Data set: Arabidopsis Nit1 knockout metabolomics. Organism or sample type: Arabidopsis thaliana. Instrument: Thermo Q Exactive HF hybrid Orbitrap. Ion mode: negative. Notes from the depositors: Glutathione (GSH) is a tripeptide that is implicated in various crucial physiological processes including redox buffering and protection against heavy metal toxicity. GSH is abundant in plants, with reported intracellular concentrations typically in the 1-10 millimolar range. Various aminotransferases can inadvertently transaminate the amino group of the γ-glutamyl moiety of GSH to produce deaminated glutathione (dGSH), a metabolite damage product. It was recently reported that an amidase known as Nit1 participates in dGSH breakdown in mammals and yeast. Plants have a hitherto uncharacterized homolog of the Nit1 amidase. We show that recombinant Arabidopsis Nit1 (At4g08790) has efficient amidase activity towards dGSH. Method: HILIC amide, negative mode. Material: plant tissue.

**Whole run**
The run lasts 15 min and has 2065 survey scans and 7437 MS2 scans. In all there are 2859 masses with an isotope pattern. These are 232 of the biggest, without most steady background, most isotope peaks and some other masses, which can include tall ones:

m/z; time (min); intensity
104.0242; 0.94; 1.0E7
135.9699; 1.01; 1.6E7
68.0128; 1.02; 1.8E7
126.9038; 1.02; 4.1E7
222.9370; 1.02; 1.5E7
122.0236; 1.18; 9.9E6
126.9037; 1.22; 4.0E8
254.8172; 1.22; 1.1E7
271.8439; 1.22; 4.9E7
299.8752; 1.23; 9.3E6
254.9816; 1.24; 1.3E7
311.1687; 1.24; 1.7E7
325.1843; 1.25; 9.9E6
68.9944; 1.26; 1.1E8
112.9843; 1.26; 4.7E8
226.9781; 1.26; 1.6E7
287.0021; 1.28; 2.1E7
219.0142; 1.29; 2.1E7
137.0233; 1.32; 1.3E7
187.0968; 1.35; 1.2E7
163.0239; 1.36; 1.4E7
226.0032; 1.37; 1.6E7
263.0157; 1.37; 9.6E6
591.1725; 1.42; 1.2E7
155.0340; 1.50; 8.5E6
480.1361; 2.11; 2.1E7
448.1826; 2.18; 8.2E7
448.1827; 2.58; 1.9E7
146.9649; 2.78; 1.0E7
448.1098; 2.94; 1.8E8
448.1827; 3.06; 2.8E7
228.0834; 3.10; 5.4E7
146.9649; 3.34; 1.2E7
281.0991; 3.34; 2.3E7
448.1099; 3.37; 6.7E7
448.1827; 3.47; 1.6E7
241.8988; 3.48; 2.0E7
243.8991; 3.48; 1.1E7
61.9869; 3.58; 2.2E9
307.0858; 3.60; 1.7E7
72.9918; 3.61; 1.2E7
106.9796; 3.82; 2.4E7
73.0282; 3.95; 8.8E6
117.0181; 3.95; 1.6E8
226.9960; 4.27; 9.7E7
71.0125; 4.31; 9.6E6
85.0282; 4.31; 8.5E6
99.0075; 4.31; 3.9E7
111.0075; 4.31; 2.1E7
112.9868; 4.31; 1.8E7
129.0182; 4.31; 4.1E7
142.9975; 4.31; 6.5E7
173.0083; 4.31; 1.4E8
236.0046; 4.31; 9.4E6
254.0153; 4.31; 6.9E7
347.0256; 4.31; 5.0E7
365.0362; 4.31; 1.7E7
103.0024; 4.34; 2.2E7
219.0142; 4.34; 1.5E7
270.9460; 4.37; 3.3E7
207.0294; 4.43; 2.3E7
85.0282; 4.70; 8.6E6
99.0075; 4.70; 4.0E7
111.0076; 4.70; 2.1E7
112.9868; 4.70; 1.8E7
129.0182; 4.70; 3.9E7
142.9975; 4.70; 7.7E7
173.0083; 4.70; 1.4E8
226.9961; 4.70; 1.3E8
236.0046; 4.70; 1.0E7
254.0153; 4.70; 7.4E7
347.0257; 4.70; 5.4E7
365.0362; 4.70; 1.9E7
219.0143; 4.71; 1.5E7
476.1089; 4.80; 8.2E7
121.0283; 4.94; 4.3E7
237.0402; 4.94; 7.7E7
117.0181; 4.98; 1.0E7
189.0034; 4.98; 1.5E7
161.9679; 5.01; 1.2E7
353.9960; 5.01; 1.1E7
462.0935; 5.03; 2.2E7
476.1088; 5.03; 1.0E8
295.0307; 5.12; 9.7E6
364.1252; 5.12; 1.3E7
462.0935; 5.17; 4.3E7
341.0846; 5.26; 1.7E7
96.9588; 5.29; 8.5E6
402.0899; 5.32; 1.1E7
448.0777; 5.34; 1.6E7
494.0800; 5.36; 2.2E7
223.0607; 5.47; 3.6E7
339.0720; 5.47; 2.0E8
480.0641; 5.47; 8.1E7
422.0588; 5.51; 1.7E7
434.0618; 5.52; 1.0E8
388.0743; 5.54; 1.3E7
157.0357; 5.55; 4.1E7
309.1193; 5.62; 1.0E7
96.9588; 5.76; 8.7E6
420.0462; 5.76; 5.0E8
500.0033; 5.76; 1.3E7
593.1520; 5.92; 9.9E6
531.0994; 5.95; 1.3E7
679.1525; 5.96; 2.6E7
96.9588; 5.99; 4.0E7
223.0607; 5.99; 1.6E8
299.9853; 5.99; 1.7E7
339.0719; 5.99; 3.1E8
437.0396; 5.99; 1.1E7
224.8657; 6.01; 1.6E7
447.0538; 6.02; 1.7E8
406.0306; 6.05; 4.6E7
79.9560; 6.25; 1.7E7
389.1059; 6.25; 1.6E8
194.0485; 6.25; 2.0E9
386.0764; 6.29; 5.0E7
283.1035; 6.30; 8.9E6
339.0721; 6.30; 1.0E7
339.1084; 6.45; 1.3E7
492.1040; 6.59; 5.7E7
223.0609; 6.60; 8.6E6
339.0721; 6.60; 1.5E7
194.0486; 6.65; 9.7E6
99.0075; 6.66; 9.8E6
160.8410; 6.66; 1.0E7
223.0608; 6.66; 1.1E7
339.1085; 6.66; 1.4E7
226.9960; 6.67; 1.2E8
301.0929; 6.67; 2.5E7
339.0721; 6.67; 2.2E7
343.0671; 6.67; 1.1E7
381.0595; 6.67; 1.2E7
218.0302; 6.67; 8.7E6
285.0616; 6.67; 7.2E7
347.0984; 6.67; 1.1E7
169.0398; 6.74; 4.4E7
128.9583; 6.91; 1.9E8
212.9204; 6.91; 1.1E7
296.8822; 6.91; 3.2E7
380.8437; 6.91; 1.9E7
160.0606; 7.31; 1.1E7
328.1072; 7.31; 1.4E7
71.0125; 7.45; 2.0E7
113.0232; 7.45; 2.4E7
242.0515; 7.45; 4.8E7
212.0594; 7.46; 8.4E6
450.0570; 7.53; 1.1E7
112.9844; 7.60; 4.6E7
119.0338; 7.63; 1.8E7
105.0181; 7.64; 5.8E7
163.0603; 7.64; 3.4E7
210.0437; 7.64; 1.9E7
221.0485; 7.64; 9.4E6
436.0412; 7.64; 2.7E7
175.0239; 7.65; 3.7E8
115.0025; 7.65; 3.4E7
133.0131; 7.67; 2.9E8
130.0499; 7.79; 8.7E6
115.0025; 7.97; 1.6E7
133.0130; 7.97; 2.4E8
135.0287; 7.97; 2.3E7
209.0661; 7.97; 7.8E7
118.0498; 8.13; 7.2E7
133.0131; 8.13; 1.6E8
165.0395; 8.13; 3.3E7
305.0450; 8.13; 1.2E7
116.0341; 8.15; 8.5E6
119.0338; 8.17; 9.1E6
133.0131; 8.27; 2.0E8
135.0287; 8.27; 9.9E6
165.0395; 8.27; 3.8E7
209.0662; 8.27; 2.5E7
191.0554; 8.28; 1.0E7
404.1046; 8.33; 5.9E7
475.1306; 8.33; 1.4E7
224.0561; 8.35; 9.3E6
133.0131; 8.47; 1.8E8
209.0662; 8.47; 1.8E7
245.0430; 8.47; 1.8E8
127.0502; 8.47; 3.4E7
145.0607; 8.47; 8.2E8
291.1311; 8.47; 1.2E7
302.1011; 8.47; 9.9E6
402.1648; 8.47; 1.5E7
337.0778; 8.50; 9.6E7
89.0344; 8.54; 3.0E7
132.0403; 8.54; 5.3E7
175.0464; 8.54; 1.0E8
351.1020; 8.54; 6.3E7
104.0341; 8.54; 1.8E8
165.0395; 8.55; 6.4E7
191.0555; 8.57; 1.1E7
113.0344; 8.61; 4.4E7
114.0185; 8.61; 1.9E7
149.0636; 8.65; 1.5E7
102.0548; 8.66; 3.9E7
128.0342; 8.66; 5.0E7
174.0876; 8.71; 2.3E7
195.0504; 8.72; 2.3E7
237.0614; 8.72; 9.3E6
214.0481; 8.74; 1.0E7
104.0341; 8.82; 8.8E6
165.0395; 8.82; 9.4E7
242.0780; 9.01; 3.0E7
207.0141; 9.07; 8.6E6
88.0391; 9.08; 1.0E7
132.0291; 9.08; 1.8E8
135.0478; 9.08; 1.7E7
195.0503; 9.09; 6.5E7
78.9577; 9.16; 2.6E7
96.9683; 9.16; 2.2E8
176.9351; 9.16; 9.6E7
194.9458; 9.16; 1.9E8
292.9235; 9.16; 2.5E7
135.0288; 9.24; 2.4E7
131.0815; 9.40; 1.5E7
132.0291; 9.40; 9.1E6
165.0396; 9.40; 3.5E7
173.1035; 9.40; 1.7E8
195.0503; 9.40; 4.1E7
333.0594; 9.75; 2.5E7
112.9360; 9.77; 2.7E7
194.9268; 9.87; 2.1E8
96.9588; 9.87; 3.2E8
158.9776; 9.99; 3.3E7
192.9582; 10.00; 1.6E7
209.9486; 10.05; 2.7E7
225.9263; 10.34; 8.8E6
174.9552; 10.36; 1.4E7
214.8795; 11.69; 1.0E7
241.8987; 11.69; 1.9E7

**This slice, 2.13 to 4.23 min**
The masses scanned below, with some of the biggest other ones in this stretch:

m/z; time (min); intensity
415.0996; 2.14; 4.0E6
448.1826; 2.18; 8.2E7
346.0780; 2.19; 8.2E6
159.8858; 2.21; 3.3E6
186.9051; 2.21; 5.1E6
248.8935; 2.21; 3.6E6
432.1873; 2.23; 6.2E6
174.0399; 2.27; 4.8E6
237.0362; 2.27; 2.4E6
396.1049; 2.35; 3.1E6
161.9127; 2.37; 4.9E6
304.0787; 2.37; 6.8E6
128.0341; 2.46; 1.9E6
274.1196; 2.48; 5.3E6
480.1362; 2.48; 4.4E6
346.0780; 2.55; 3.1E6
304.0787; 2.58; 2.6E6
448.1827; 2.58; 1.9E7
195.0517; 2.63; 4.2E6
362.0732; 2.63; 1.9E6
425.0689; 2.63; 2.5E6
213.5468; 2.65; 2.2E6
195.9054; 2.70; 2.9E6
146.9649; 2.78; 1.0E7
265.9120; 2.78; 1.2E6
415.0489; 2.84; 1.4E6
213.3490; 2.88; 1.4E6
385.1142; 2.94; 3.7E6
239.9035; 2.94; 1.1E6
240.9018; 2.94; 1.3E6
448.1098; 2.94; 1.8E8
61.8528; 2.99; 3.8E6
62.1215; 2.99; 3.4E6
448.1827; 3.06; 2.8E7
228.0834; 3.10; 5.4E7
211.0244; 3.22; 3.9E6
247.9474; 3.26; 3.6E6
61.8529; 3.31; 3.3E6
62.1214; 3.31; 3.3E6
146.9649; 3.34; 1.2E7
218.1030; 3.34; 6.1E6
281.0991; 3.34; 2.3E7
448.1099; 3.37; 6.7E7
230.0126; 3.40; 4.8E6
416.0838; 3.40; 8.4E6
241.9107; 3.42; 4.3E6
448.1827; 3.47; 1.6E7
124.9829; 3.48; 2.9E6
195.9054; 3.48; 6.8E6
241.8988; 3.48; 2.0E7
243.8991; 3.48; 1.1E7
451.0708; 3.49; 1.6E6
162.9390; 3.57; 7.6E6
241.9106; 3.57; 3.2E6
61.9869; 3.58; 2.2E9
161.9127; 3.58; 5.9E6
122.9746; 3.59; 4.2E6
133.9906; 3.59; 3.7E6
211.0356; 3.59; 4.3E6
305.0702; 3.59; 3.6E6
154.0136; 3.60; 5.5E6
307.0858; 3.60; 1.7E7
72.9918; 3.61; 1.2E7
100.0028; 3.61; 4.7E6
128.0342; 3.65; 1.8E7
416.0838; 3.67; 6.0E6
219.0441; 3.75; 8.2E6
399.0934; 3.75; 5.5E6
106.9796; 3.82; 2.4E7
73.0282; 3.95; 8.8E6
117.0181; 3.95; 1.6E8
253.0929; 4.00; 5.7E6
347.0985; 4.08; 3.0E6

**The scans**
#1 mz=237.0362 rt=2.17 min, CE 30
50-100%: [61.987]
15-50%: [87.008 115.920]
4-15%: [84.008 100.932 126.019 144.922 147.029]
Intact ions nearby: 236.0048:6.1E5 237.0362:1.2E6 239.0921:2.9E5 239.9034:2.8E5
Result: The ion is C6H9N2O8-. (p = 0.96). Likely class: Organooxygen compounds.
Peaks:
m/z 84.008 C3H2NO2-
m/z 87.008 C3H3O3-
m/z 126.019 C5H4NO3-
m/z 147.029 C5H7O5- (CH2N2O3 lost)

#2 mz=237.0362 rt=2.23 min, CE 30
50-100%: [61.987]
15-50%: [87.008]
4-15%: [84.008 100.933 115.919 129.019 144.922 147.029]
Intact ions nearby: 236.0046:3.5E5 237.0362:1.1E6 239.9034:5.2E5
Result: The ion is C6H9N2O8-. (p = 0.96). Likely class: Organooxygen compounds.
Peaks:
m/z 84.008 C3H2NO2-
m/z 87.008 C3H3O3-
m/z 129.019 C5H5O4-
m/z 147.029 C5H7O5- (CH2N2O3 lost)

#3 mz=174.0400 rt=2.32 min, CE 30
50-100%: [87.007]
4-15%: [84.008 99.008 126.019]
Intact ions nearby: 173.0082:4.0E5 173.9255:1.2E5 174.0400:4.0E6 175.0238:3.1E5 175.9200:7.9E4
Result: Ion formula probably C6H8NO5-. (p = 0.67).
Peaks:
m/z 84.008 C3H2NO2- (C3H6O3 lost)
m/z 87.007 C3H3O3- (C3H5NO2 lost)
m/z 99.008 C4H3O3- (C2H5NO2 lost)
m/z 126.019 C5H4NO3- (CH4O2 lost)

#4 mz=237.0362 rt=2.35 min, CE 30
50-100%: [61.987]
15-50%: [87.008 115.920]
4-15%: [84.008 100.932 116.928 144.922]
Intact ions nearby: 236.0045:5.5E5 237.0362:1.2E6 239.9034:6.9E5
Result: The ion is C6H9N2O8-. (p = 0.96).
Peaks:
m/z 84.008 C3H2NO2-
m/z 87.008 C3H3O3-

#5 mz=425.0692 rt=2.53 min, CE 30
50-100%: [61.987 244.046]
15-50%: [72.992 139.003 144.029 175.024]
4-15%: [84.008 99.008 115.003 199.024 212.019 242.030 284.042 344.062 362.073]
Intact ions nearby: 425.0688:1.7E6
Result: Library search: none. Ranked ion formulas (unconfirmed): C14H21N2O9S2- 0.29. Small ions: 115.003 C4H3O4-, 84.008 C3H2NO2-, 72.992 C2HO3-.

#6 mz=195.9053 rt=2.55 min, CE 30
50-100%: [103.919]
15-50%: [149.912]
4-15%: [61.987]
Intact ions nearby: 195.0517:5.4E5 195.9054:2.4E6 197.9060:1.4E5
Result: Likely inorganic or metal-containing ion. (p = 0.80)

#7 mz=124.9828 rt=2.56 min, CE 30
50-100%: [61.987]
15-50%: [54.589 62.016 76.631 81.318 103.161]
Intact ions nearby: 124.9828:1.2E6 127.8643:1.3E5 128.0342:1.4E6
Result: Likely inorganic or metal-containing ion. This scan alone may not settle the call. (p = 0.78)

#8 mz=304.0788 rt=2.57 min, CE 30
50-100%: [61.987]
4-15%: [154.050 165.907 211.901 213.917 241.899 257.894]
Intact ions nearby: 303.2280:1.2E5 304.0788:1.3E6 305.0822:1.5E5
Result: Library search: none. Ranked ion formulas (unconfirmed): C10H14N3O8- 0.47.

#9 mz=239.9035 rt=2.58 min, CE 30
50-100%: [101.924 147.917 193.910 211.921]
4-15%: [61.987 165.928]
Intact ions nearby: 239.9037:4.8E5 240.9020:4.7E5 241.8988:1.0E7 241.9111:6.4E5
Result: Likely inorganic or metal-containing ion. (p = 0.80)

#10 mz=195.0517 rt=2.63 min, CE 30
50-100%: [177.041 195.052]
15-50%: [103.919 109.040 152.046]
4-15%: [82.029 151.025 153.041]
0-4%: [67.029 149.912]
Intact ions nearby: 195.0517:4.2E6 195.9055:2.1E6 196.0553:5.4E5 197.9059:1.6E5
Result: Ion formula probably C7H7N4O3-. (p = 0.63).
Possible structures for C7H8N4O3 [M-H]- (probability):
CC(=O)C=Nc1c(N)[nH]c(=O)[nH]c1=O (in silico), p=0.15
not listed, p=0.85
Peaks:
m/z 67.029 C3H3N2-
m/z 82.029 C4H4NO-
m/z 109.040 C5H5N2O- (C2H2N2O2 lost)
m/z 151.025 C5H3N4O2- (C2H4O lost)
m/z 152.046 C6H6N3O2- (HNCO lost)
m/z 153.041 C5H5N4O2- (C2H2O lost)
m/z 177.041 C7H5N4O2- (H2O lost)
m/z 195.052 C7H7N4O3- (precursor)

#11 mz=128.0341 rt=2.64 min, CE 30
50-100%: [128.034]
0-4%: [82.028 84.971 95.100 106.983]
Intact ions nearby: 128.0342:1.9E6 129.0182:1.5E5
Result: The ion is C5H6NO3-. This scan alone may not settle the call.

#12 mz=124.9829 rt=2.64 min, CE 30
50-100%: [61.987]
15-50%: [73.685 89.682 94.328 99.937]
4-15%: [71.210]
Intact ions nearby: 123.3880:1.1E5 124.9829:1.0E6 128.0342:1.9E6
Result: Likely inorganic or metal-containing ion. This scan alone may not settle the call. (p = 0.78)

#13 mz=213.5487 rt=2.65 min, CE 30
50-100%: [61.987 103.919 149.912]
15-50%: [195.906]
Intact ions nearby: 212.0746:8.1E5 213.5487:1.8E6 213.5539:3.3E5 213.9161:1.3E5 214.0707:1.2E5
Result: Likely inorganic or metal-containing ion. (p = 0.80)

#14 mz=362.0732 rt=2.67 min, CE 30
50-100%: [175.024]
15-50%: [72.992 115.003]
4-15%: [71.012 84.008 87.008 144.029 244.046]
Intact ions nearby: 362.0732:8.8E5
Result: Ion formula probably C13H16NO11-. (p = 0.74).
Peaks:
m/z 71.012 C3H3O2-
m/z 72.992 C2HO3-
m/z 84.008 C3H2NO2-
m/z 87.008 C3H3O3-
m/z 115.003 C4H3O4-
m/z 144.029 C5H6NO4-
m/z 175.024 C6H7O6-

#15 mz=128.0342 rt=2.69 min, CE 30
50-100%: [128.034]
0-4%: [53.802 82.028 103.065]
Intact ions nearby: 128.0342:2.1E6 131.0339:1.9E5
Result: The ion is C5H6NO3-. This scan alone may not settle the call.

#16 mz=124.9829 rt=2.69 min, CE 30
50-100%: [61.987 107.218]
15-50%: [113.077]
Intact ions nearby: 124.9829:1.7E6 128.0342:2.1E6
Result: Likely inorganic or metal-containing ion. This scan alone may not settle the call. (p = 0.78)

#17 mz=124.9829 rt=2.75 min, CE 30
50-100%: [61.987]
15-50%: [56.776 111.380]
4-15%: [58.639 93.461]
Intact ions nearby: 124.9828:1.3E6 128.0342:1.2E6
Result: Likely inorganic or metal-containing ion. This scan alone may not settle the call. (p = 0.78)

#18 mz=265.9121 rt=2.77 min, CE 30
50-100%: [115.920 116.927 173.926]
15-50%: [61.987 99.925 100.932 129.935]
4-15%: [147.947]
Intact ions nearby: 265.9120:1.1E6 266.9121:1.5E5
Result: Likely inorganic or metal-containing ion. (p = 0.80)

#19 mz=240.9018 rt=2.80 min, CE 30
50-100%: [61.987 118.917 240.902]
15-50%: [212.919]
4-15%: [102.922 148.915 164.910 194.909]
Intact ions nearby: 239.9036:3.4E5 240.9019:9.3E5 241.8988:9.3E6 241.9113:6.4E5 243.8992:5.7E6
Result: Likely inorganic or metal-containing ion. (p = 0.80)

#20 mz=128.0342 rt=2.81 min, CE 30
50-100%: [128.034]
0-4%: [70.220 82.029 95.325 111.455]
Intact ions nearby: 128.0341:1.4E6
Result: Ion formula probably C5H6NO3-. This scan alone may not settle the call.

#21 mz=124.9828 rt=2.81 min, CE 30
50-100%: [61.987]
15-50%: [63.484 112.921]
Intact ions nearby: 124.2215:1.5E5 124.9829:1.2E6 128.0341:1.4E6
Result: Likely inorganic or metal-containing ion. This scan alone may not settle the call. (p = 0.78)

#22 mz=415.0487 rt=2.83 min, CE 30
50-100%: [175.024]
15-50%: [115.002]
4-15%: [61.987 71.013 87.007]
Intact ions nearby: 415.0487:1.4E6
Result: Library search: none. Ranked ion formulas (unconfirmed): C11H15N2O15- 0.15. Small ions: 115.002 C4H3O4-, 87.007 C3H3O3-, 71.013 C3H3O2-.

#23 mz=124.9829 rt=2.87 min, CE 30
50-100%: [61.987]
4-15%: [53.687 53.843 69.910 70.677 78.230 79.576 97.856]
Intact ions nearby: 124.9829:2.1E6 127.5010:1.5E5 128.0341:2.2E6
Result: Likely inorganic or metal-containing ion. This scan alone may not settle the call. (p = 0.78)

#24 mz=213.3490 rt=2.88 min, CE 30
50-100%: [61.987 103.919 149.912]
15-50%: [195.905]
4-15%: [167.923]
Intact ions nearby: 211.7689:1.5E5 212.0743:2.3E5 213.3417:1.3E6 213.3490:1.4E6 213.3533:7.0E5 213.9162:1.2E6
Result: Likely inorganic or metal-containing ion. (p = 0.80) The spectrum may be mixed.

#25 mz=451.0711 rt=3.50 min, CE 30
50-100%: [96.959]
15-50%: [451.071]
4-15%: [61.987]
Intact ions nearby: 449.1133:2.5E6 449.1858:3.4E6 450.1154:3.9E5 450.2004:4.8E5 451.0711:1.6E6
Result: The ion is C20H19O10S-. (p = 0.97).
Peaks:
m/z 96.959 HO4S-
m/z 451.071 C20H19O10S- (precursor)

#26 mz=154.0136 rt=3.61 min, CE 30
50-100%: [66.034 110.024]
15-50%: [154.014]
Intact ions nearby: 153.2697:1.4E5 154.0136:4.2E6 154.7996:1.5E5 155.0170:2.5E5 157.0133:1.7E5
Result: Ion C6H4NO4-, likely [M-H]- of C6H5NO4; structure open. (p = 0.90).
Possible structures for C6H5NO4 [M-H]- (probability):
Citrazinic acid, O=C(O)c1cc(O)[nH]c(=O)c1, p=0.14
O=C(O)C1=CC(O)C(=O)N=C1 (in silico), p=0.03
not listed, p=0.83
Peaks:
m/z 66.034 C4H4N- (C2O4 lost)
m/z 110.024 C5H4NO2- (CO2 lost)
m/z 154.014 C6H4NO4- (precursor)

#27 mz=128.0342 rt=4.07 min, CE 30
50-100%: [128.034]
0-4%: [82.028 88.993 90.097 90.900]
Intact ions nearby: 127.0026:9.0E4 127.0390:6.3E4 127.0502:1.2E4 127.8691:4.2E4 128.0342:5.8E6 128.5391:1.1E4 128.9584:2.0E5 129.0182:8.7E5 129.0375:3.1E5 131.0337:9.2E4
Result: The ion is C5H6NO3-. This scan alone may not settle the call.

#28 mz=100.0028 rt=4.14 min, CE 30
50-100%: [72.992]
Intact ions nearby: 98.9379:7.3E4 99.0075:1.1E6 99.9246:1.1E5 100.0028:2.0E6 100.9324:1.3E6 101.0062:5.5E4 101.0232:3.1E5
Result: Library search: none. Formula: undetermined. Neutral losses: HCN to 72.992. Small ions: 72.992 C2HO3-.

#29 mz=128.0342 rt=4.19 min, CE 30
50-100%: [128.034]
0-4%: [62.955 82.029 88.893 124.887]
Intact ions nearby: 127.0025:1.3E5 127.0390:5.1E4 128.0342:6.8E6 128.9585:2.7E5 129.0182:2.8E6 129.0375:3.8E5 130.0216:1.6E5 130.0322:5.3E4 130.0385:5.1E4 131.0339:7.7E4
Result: The ion is C5H6NO3-. This scan alone may not settle the call.

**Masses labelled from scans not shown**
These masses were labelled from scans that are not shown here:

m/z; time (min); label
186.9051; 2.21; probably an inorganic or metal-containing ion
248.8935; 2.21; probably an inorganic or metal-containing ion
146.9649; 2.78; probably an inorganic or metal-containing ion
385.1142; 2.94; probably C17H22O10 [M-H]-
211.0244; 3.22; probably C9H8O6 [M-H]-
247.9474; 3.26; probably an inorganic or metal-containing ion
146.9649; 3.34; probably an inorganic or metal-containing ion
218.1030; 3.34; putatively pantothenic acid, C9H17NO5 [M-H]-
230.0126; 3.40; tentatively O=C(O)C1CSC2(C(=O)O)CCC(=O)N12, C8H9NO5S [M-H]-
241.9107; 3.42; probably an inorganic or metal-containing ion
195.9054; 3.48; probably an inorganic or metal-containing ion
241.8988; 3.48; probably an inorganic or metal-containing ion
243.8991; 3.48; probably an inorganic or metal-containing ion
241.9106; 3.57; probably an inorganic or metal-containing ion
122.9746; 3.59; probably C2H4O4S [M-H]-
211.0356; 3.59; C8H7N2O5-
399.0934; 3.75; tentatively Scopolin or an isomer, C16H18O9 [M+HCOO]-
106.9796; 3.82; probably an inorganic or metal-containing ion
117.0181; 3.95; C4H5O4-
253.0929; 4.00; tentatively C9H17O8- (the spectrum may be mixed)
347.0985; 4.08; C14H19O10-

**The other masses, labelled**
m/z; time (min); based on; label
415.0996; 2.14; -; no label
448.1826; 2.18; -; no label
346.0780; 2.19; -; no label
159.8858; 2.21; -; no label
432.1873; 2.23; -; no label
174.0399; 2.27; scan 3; tentatively C6H8NO5-
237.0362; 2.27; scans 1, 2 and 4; C6H9N2O8-
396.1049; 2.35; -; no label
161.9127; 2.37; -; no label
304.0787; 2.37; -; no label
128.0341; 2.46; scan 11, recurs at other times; probably C5H6NO3- (perhaps background, or a peak's tail)
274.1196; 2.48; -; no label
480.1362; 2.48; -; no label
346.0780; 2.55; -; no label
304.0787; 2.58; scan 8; no label
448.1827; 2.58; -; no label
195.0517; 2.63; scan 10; tentatively C7H7N4O3-
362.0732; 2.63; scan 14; tentatively C13H16NO11-
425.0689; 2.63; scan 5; no label
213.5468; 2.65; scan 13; probably an inorganic or metal-containing ion
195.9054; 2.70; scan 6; probably an inorganic or metal-containing ion
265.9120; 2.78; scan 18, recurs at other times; probably an inorganic or metal-containing ion (perhaps background, or a peak's tail)
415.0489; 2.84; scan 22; no label
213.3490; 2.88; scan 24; probably an inorganic or metal-containing ion
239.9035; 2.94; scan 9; probably an inorganic or metal-containing ion
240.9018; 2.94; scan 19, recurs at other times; probably an inorganic or metal-containing ion (perhaps background, or a peak's tail)
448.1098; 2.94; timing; probably [M+NO3]- of the molecule that gives 385.1142 (C17H22O10)
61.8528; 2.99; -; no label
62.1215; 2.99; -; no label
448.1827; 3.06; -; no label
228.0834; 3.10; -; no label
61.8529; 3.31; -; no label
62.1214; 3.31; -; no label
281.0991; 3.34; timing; probably [M+NO3]- of the molecule that gives 218.1030 (putatively pantothenic acid)
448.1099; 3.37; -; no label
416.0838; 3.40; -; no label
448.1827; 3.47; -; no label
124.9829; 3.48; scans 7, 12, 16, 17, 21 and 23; probably an inorganic or metal-containing ion
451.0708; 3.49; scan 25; C20H19O10S-
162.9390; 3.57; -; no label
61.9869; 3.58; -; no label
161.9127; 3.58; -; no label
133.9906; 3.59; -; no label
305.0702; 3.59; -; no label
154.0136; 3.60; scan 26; probably C6H5NO4 [M-H]-
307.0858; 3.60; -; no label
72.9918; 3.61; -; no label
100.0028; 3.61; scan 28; no label
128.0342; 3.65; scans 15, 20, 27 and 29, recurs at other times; probably C5H6NO3- (perhaps background, or a peak's tail)
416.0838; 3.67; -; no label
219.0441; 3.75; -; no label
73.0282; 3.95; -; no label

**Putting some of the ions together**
- At 2.94 min, 2 masses probably come from one molecule, C17H22O10: 385.1142 [M-H]- and 448.1098 [M+NO3]-.
- At 3.34 min, 2 masses probably come from one molecule, putatively pantothenic acid (C9H17NO5): 218.1030 [M-H]- and 281.0991 [M+NO3]-.